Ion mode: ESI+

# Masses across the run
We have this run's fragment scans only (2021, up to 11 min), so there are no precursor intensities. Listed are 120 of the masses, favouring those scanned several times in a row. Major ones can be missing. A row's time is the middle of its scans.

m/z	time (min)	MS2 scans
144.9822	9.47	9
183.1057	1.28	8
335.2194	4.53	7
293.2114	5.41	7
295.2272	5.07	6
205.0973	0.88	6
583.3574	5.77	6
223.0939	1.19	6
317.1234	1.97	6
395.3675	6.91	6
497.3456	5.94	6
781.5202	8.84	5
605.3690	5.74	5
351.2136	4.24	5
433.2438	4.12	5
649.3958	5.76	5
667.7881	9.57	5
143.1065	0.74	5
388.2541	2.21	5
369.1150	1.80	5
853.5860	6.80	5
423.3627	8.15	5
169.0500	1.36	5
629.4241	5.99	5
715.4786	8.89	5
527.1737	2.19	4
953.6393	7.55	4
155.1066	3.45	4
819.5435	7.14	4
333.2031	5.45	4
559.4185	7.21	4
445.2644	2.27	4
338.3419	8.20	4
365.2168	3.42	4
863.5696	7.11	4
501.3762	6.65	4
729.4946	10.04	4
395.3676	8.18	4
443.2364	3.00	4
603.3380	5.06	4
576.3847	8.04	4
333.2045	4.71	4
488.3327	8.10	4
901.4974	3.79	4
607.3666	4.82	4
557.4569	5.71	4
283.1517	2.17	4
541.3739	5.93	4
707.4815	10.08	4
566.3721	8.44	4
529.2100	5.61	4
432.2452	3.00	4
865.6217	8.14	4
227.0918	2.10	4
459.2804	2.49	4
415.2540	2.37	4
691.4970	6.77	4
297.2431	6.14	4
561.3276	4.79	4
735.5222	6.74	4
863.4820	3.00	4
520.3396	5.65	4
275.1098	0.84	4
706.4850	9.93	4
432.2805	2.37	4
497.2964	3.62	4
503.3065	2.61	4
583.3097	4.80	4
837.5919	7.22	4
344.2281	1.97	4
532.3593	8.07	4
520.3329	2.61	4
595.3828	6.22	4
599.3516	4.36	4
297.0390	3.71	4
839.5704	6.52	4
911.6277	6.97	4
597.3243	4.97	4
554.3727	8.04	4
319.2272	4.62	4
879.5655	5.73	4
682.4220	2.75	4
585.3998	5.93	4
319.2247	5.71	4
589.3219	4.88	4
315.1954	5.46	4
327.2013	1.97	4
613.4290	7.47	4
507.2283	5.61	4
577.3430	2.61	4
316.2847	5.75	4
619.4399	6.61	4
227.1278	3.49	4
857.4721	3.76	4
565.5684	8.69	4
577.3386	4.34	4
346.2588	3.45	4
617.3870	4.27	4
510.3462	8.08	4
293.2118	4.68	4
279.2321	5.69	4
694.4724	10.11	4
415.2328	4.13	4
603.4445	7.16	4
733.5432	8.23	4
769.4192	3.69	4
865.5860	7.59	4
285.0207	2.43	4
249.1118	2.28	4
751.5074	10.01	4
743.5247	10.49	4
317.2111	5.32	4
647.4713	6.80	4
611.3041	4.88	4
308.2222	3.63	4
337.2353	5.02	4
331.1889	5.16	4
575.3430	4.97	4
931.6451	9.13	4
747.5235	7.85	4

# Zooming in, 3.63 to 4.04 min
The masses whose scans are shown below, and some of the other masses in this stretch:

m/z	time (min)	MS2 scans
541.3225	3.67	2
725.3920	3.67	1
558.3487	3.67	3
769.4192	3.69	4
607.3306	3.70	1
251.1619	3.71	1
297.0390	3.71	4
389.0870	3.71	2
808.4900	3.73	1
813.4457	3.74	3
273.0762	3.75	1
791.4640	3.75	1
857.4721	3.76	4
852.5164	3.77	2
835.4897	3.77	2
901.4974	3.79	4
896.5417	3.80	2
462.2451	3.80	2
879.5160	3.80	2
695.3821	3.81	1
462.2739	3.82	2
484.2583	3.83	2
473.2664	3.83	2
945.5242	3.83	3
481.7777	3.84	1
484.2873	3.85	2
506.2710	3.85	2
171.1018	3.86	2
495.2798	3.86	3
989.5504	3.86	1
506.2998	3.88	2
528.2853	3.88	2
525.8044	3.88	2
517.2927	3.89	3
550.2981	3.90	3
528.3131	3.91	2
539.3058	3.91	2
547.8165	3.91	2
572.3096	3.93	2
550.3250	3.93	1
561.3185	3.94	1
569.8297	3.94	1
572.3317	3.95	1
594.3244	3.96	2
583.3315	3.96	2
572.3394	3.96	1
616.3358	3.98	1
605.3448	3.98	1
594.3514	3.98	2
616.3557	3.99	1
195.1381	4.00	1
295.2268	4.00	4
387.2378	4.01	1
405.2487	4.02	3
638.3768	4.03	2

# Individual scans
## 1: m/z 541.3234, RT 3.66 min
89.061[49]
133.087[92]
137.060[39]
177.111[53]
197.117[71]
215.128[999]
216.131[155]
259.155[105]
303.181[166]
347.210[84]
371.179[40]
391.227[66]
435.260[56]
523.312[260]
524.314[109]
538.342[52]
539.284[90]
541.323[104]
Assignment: Tentative composition C25H49O12+. A better scan would help confirm this. Estimated probability 0.69.
Peaks:
  197.117 C11H17O3+
  215.128 C11H19O4+
  303.181 C15H27O6+
  523.312 C25H47O11+ loss of H2O
  541.323 C25H49O12+ (precursor)
Chance of each structure for C25H48O12 [M+H]+:
  O=C(O)CCCCCCCC(=O)OCCOCCOCCOCCOCCOCCOCCOCCO (in silico): 0.11
  not listed: 0.89

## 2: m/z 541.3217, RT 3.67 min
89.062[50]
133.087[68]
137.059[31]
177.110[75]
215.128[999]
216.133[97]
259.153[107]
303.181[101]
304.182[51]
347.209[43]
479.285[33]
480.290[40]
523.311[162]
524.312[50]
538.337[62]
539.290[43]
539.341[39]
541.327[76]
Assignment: Likely formula C25H48O12 ([M+H]+, ion C25H49O12+). Estimated probability 0.93.
Peaks:
  133.087 C6H13O3+
  215.128 C11H19O4+
  259.153 C13H23O5+
  303.181 C15H27O6+
  523.311 C25H47O11+ loss of H2O
  541.327 C25H49O12+ (precursor)
Chance of each structure for C25H48O12 [M+H]+:
  O=C(O)CCCCCCCC(=O)OCCOCCOCCOCCOCCOCCOCCOCCO (in silico): 0.19
  not listed: 0.81

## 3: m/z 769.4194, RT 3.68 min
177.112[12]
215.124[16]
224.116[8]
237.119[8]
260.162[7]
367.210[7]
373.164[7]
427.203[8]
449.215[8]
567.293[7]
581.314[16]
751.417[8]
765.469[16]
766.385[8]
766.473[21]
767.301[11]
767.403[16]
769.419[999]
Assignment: Tentative composition C34H66NaO17+. Another ion of the same compound would help confirm this.

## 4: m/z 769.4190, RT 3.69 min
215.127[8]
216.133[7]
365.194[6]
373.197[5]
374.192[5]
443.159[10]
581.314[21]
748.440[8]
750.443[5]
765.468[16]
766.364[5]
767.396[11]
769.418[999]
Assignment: Tentative composition C34H66NaO17+. Another ion of the same compound would help confirm this.

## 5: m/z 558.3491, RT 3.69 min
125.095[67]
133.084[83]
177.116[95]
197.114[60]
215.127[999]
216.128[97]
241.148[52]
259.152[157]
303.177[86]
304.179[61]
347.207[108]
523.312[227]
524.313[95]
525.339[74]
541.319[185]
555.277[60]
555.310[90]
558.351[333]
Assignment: Appears at about the same time as scan 2, and the two masses fit one molecule, C25H48O12, as [M+H]+ there and [M+NH4]+ here. That would make the ion C25H52NO12+.
Peaks:
  215.127 C11H19O4+
  523.312 C25H47O11+ loss of H2O + NH3
  541.319 C25H49O12+ loss of NH3
  558.351 C25H52NO12+ (precursor)

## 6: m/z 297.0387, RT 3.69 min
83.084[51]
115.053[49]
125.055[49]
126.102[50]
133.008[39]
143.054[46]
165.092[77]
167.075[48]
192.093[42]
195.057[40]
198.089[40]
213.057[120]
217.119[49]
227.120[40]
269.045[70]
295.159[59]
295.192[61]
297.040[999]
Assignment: Tentative composition C16H9O6+. A better scan would help confirm this.

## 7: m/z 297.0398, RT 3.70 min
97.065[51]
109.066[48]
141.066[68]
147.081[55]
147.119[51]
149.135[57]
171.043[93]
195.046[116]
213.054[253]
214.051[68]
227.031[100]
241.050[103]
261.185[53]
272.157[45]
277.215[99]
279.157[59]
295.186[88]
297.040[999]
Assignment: Tentative composition C16H9O6+.

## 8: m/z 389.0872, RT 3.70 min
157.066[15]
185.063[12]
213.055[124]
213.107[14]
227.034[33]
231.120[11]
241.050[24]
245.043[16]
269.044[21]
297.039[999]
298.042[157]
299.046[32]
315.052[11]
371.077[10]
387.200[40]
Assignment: Tentatively (+)1-O-demethylvariecolorquinone A, Cc1cc2c(c(O)c1C(=O)OCC(O)CO)C(=O)c1c(O)cc(O)cc1C2=O or a related isomer (C19H16O9, [M+H]+). Estimated probability 0.51.
Peaks:
  213.055 C13H9O3+
  297.039 C16H9O6+ loss of C3H8O3
Chance of each structure for C19H16O9 [M+H]+:
  (+)1-O-demethylvariecolorquinone A, Cc1cc2c(c(O)c1C(=O)OCC(O)CO)C(=O)c1c(O)cc(O)cc1C2=O: 0.40
  Cc1c(C(=O)OCC(O)CO)c(O)cc2c1C(=O)c1c(O)cc(O)cc1C2=O (in silico): 0.05
  not listed: 0.55

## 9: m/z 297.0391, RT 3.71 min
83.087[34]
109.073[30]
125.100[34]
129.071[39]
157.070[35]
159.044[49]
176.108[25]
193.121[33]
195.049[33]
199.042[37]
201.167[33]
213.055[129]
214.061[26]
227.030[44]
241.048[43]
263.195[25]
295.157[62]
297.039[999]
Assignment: Tentative composition C16H9O6+.

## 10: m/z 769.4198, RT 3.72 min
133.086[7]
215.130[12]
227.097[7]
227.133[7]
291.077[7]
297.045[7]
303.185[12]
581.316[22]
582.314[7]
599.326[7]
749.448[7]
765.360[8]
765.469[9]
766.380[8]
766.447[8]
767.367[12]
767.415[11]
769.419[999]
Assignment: Tentative composition C34H66NaO17+. Another ion of the same compound would help confirm this.

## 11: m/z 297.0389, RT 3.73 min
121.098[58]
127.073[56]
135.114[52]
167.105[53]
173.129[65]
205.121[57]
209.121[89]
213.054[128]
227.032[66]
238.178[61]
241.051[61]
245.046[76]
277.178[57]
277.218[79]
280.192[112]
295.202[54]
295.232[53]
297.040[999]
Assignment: Tentative composition C16H9O6+.

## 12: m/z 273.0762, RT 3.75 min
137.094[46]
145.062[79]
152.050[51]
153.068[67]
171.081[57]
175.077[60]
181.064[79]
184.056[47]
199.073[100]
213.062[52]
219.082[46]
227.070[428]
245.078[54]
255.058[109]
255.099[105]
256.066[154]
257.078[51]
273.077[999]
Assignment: Composition C15H13O5+; not identified further.

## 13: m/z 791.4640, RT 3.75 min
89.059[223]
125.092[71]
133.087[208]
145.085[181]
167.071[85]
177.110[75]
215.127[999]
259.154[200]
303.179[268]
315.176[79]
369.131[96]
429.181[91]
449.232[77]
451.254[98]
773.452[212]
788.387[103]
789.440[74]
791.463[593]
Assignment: Losses from the precursor: H2O to 773.452. Low-mass fragments fit 89.059 C4H9O2+. Possible markers: 89.059 (polyethylene glycol unit).

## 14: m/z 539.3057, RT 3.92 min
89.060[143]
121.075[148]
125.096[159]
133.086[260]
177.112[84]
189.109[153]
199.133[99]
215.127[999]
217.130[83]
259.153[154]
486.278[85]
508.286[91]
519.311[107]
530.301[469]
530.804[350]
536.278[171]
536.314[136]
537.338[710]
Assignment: Low-mass fragments fit 133.086 C6H13O3+, 121.075 C7H9N2+, 89.060 C4H9O2+. Possible markers: 133.086 (polyethylene glycol unit).

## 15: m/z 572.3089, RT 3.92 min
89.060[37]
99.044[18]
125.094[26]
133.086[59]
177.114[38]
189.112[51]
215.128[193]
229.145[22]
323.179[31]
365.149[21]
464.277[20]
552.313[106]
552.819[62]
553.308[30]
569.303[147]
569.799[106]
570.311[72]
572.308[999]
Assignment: Low-mass fragments fit 133.086 C6H13O3+. Possible markers: 133.086 (polyethylene glycol unit).

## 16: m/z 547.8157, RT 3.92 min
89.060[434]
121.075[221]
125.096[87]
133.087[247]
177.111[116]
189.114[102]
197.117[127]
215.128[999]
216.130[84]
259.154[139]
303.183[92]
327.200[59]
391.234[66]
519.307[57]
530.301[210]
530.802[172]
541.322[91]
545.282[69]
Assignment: Low-mass fragments fit 125.096 C8H13O+, 121.075 C7H9N2+, 89.060 C4H9O2+. Possible markers: 89.060 (polyethylene glycol unit).

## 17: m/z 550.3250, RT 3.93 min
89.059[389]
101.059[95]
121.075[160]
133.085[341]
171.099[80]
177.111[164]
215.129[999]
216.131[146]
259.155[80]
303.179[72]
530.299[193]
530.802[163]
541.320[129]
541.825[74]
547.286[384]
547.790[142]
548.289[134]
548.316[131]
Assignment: Low-mass fragments fit 121.075 C7H9N2+, 89.059 C4H9O2+. Possible markers: 89.059 (polyethylene glycol unit).

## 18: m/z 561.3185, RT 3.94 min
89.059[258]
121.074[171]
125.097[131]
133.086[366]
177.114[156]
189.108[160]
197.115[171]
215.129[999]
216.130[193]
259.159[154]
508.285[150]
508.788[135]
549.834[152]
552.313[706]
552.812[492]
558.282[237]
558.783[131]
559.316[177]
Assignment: Low-mass fragments fit 133.086 C6H13O3+, 89.059 C4H9O2+. Possible markers: 133.086 (polyethylene glycol unit), 89.059 (polyethylene glycol unit).

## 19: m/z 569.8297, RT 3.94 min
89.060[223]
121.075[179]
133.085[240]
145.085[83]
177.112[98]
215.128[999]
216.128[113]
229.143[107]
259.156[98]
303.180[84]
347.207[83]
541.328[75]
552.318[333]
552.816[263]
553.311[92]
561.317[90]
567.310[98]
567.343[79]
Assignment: Low-mass fragments fit 121.075 C7H9N2+, 89.060 C4H9O2+. Possible markers: 89.060 (polyethylene glycol unit).

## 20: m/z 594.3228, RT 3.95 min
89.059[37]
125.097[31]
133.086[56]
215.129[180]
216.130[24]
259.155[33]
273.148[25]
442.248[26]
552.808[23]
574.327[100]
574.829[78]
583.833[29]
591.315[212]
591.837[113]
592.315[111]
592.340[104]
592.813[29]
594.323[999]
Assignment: Tentative composition C24H49N3NaO12+. Another ion of the same compound would help confirm this.

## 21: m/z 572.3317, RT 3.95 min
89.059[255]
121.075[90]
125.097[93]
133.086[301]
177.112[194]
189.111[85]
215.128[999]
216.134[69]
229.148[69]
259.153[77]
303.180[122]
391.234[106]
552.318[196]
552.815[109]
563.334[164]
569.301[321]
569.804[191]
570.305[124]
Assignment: Low-mass fragments fit 133.086 C6H13O3+, 89.059 C4H9O2+. Possible markers: 133.086 (polyethylene glycol unit), 89.059 (polyethylene glycol unit).

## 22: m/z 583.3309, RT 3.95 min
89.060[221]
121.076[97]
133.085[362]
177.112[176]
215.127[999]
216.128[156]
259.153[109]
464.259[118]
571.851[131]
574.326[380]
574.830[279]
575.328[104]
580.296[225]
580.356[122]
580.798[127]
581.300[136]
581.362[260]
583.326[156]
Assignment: Low-mass fragments fit 121.076 C7H9N2+, 89.060 C4H9O2+. Possible markers: 89.060 (polyethylene glycol unit).

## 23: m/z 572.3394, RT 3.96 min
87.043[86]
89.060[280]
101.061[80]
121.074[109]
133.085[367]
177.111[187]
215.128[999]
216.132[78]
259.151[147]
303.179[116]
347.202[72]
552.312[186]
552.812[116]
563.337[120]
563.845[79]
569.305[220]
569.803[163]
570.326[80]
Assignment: Tentatively [N-]=[N+]=NCCOCCOCCOCCOCCOCCOCCOCCOCCOCCOCCOCCO (C24H49N3O12, [M+H]+). A better scan would help confirm this. Estimated probability 0.68.
Peaks:
  89.060 C4H9O2+
  215.128 C11H19O4+
  303.179 C15H27O6+
Chance of each structure for C24H49N3O12 [M+H]+:
  [N-]=[N+]=NCCOCCOCCOCCOCCOCCOCCOCCOCCOCCOCCOCCO: 0.68
  not listed: 0.32

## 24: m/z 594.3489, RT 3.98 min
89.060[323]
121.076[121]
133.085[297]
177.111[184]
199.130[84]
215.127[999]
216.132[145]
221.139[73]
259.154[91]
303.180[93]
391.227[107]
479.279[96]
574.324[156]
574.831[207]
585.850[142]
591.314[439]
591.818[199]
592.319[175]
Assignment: Low-mass fragments fit 121.076 C7H9N2+, 89.060 C4H9O2+. Possible markers: 89.060 (polyethylene glycol unit).

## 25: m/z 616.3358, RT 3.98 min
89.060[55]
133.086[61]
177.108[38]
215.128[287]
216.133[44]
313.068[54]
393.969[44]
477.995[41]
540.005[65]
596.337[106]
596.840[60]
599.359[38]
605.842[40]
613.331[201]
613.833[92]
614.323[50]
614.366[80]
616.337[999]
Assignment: Low-mass fragments fit 133.086 C6H13O3+, 89.060 C4H9O2+. Possible markers: 133.086 (polyethylene glycol unit), 89.060 (polyethylene glycol unit).

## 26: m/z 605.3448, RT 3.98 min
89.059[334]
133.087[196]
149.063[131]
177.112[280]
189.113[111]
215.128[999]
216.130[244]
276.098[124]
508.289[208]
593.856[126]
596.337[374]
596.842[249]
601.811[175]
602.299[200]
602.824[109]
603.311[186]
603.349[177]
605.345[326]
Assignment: Low-mass fragments fit 89.059 C4H9O2+. Possible markers: 89.059 (polyethylene glycol unit).

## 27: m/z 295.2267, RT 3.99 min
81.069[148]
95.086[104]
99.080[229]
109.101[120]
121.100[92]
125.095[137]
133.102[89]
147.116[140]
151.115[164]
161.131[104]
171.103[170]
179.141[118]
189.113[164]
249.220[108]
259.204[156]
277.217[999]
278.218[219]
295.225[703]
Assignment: Composition C18H31O3+; not identified further.

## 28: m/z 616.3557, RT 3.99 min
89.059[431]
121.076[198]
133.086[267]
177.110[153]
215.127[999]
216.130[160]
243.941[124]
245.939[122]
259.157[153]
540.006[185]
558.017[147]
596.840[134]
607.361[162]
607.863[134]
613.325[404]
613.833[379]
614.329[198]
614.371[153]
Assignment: Low-mass fragments fit 133.086 C6H13O3+, 121.076 C7H9N2+, 89.059 C4H9O2+. Possible markers: 133.086 (polyethylene glycol unit), 89.059 (polyethylene glycol unit).

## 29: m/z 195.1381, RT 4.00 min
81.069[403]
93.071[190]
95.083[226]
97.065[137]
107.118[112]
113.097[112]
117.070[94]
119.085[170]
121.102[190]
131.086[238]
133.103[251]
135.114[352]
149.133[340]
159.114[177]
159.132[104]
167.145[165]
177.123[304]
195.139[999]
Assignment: Losses from the precursor: CH2O2 to 149.133. Low-mass fragments fit 149.133 C11H17+, 121.102 C9H13+, 119.085 C9H11+, 113.097 C7H13O+, 97.065 C6H9O+.

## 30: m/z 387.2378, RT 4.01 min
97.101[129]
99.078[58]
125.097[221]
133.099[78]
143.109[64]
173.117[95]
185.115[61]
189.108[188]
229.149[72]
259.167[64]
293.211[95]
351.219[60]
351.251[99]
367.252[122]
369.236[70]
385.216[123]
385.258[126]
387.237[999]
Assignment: Tentative composition C20H35O7+.

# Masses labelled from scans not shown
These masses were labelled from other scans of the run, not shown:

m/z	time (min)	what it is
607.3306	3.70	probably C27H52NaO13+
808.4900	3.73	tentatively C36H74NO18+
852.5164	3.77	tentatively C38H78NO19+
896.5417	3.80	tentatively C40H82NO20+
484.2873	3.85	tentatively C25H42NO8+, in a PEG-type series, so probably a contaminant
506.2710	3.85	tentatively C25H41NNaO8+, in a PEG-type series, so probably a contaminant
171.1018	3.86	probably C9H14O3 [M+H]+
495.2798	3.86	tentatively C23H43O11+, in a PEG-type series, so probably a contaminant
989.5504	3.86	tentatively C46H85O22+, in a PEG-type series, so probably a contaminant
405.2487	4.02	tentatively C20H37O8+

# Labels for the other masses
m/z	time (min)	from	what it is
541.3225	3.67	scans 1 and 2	probably C25H48O12 [M+H]+, in a PEG-type series, so probably a contaminant
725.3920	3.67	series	probably an ethoxylated polymer, one of a series 44.026 Da apart in neutral mass
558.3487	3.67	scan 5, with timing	probably [M+NH4]+ of the molecule that gives 541.3225 (C25H48O12), in a PEG-type series, so probably a contaminant
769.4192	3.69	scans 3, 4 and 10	tentatively C34H66NaO17+, in a PEG-type series, so probably a contaminant
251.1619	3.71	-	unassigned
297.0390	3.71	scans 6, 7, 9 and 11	tentatively C16H9O6+
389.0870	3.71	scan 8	tentatively (+)1-O-demethylvariecolorquinone A or an isomer, C19H16O9 [M+H]+
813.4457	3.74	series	probably an ethoxylated polymer, one of a series 44.026 Da apart in neutral mass
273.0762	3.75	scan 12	probably C15H13O5+
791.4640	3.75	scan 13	unassigned
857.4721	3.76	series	probably an ethoxylated polymer, one of a series 44.026 Da apart in neutral mass
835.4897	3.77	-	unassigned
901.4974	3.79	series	probably an ethoxylated polymer, one of a series 44.026 Da apart in neutral mass
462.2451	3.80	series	probably an ethoxylated polymer, one of a series 44.026 Da apart in neutral mass
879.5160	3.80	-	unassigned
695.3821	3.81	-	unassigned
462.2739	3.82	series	probably an ethoxylated polymer, one of a series 44.026 Da apart in neutral mass
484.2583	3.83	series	probably an ethoxylated polymer, one of a series 44.026 Da apart in neutral mass
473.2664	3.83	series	probably an ethoxylated polymer, one of a series 44.026 Da apart in neutral mass
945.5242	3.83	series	probably an ethoxylated polymer, one of a series 44.026 Da apart in neutral mass
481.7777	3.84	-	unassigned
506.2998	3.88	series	probably an ethoxylated polymer, one of a series 44.026 Da apart in neutral mass
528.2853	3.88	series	probably an ethoxylated polymer, one of a series 44.026 Da apart in neutral mass
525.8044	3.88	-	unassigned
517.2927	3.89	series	probably an ethoxylated polymer, one of a series 44.026 Da apart in neutral mass
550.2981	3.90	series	probably an ethoxylated polymer, one of a series 44.026 Da apart in neutral mass
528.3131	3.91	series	probably an ethoxylated polymer, one of a series 44.026 Da apart in neutral mass
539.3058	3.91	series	probably an ethoxylated polymer, one of a series 44.026 Da apart in neutral mass
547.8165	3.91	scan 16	unassigned
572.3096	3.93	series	probably an ethoxylated polymer, one of a series 44.026 Da apart in neutral mass
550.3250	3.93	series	probably an ethoxylated polymer, one of a series 44.026 Da apart in neutral mass
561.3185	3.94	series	probably an ethoxylated polymer, one of a series 44.026 Da apart in neutral mass
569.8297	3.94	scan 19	unassigned
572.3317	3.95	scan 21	unassigned
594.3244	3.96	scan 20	tentatively C24H49N3NaO12+
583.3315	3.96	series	probably an ethoxylated polymer, one of a series 44.026 Da apart in neutral mass
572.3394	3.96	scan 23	tentatively [N-]=[N+]=NCCOCCOCCOCCOCCOCCOCCOCCOCCOCCOCCOCCO, C24H49N3O12 [M+H]+, usually a lab contaminant
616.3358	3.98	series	probably an ethoxylated polymer, one of a series 44.026 Da apart in neutral mass
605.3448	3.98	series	probably an ethoxylated polymer, one of a series 44.026 Da apart in neutral mass
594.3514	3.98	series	probably an ethoxylated polymer, one of a series 44.026 Da apart in neutral mass
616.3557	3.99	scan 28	unassigned
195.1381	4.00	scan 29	unassigned
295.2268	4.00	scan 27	probably C18H31O3+
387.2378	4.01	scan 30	tentatively C20H35O7+
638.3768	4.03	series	probably an ethoxylated polymer, one of a series 44.026 Da apart in neutral mass

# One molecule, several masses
- At 3.67 min, 2 masses probably come from one molecule, C25H48O12, in a PEG-type series, so probably a contaminant: 541.3225 [M+H]+ and 558.3487 [M+NH4]+.